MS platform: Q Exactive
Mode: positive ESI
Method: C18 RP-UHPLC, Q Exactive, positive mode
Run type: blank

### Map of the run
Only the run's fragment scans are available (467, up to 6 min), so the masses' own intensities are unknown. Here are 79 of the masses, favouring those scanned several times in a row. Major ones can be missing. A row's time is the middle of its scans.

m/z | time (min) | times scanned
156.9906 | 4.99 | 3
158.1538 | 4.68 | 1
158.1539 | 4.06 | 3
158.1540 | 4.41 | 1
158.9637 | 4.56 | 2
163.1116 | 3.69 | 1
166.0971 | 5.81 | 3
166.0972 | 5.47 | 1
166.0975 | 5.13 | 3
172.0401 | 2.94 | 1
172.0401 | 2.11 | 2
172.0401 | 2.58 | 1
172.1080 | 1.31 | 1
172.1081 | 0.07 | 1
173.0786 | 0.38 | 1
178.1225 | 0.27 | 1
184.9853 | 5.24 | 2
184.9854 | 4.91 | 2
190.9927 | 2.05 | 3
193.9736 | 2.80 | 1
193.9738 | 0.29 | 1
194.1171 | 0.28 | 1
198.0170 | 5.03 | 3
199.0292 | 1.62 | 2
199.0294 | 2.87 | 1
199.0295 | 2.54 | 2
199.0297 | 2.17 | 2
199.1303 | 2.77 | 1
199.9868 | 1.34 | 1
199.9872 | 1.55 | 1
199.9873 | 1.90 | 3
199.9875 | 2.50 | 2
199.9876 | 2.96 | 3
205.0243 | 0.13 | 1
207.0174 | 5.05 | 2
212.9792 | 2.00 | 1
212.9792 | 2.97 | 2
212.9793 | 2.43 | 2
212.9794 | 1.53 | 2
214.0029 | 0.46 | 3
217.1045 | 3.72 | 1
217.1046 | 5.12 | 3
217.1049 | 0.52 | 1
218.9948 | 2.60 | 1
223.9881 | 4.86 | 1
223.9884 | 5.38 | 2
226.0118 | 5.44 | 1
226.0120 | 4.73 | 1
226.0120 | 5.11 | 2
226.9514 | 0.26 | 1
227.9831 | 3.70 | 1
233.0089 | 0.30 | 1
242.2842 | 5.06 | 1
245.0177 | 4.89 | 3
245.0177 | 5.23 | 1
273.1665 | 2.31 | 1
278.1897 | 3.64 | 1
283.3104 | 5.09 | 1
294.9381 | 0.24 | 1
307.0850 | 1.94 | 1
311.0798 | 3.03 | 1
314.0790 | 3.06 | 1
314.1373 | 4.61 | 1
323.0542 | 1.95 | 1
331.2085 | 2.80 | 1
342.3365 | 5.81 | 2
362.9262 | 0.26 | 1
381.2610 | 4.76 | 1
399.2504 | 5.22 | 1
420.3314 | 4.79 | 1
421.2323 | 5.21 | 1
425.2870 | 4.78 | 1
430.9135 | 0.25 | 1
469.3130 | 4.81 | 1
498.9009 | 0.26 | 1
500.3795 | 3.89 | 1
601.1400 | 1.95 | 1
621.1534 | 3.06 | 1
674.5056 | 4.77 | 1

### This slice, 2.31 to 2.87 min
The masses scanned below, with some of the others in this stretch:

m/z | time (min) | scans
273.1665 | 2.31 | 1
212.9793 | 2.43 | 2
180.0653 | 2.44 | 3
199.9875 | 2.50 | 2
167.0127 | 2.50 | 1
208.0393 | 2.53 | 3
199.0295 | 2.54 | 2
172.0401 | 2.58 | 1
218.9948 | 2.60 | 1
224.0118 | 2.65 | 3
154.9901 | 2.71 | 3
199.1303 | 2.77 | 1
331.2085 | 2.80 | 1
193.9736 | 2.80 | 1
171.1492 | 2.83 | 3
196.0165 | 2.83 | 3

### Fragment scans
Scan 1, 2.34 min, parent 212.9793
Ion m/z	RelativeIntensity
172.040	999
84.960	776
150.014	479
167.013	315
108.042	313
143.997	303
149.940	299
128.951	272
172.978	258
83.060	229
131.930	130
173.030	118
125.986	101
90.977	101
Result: Likely inorganic or metal-containing ion. This scan alone may not settle the call.

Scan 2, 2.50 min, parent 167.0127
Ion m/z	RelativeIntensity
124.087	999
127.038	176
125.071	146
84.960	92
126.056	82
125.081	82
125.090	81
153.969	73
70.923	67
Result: No confident formula. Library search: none.

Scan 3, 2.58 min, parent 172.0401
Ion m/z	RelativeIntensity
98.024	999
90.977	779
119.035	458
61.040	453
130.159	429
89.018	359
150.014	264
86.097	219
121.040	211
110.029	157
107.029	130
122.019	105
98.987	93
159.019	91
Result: Best ion formula, uncertain: C10H6NO2+. This ion alone may not settle the call. Some main peaks are unassigned, so the spectrum may be mixed.

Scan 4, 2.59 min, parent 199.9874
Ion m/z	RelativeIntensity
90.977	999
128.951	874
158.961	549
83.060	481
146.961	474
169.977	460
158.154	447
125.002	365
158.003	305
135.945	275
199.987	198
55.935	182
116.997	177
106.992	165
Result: Likely inorganic or metal-containing ion.

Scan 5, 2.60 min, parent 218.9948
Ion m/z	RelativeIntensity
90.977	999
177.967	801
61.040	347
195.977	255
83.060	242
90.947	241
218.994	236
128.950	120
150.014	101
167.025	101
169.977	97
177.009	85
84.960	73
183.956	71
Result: Likely inorganic or metal-containing ion.

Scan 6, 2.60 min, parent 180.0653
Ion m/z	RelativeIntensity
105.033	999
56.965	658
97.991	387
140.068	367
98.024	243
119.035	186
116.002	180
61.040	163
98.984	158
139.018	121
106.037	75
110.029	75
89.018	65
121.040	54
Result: [M+H]+ of C9H9NO3, probably Hippuric acid, O=C(O)CNC(=O)c1ccccc1. Some main peaks are unassigned, so the spectrum may be mixed.

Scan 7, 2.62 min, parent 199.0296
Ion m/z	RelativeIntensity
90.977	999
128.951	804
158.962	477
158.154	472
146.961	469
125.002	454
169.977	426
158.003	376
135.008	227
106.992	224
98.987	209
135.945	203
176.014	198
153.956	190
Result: Reads as iron adduct ion (FeC7H13NO2+).

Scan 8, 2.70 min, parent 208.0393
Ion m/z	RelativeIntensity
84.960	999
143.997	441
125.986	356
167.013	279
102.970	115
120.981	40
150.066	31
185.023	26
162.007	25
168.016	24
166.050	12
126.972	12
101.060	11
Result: Reads as calcium adduct ion (CaC7H10N3O2+).

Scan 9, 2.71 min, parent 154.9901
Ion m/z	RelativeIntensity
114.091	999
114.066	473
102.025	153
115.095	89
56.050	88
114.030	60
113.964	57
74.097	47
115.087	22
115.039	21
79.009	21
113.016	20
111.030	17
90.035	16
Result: No confident formula. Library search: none.

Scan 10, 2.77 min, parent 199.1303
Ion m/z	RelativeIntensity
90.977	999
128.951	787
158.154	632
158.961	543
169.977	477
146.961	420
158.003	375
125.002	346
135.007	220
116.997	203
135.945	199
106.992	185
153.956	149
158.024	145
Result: No confident formula. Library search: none.

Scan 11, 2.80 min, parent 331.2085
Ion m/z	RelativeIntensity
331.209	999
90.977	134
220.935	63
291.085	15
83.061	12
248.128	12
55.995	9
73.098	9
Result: Best ion formula, uncertain: C15H32NaO6+. This ion alone may not settle the call.

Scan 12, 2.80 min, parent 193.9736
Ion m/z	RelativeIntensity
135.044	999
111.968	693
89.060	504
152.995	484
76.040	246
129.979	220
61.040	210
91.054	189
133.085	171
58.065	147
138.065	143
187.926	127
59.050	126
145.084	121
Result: No confident formula. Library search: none.

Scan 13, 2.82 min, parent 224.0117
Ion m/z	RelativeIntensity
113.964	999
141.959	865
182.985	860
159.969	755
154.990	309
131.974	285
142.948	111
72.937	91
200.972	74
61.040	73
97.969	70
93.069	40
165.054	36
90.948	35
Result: Likely inorganic or metal-containing ion.

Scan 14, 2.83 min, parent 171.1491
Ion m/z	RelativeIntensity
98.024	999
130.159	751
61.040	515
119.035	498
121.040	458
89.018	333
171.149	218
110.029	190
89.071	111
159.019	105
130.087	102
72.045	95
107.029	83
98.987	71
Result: Best ion formula, uncertain: C9H19N2O+. This spectrum alone may not be enough to confirm it. Some main peaks are unassigned, so the spectrum may be mixed.

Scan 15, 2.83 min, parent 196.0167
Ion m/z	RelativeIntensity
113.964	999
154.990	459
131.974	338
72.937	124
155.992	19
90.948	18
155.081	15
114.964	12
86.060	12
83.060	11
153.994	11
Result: Likely inorganic or metal-containing ion.

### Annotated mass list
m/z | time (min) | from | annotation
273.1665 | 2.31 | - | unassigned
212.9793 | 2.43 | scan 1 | probably an inorganic or metal-containing ion
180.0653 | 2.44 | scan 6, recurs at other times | likely Hippuric acid, C9H9NO3 [M+H]+ (the spectrum may be mixed) (perhaps background, or a peak's tail)
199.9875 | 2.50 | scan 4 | probably an inorganic or metal-containing ion
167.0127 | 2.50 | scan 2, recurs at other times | unassigned (perhaps background, or a peak's tail)
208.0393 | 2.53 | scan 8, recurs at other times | probably a calcium adduct ion (perhaps background, or a peak's tail)
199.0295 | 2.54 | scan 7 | probably an iron adduct ion
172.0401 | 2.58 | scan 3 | tentatively C10H6NO2+ (the spectrum may be mixed)
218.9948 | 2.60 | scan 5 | probably an inorganic or metal-containing ion
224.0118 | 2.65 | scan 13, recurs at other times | probably an inorganic or metal-containing ion (perhaps background, or a peak's tail)
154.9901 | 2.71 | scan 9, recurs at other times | unassigned (perhaps background, or a peak's tail)
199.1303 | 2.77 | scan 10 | unassigned
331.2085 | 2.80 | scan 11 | tentatively C15H32NaO6+
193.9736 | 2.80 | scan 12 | unassigned
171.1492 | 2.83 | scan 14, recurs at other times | tentatively C9H19N2O+ (the spectrum may be mixed) (perhaps background, or a peak's tail)
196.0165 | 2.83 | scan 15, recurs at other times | probably an inorganic or metal-containing ion (perhaps background, or a peak's tail)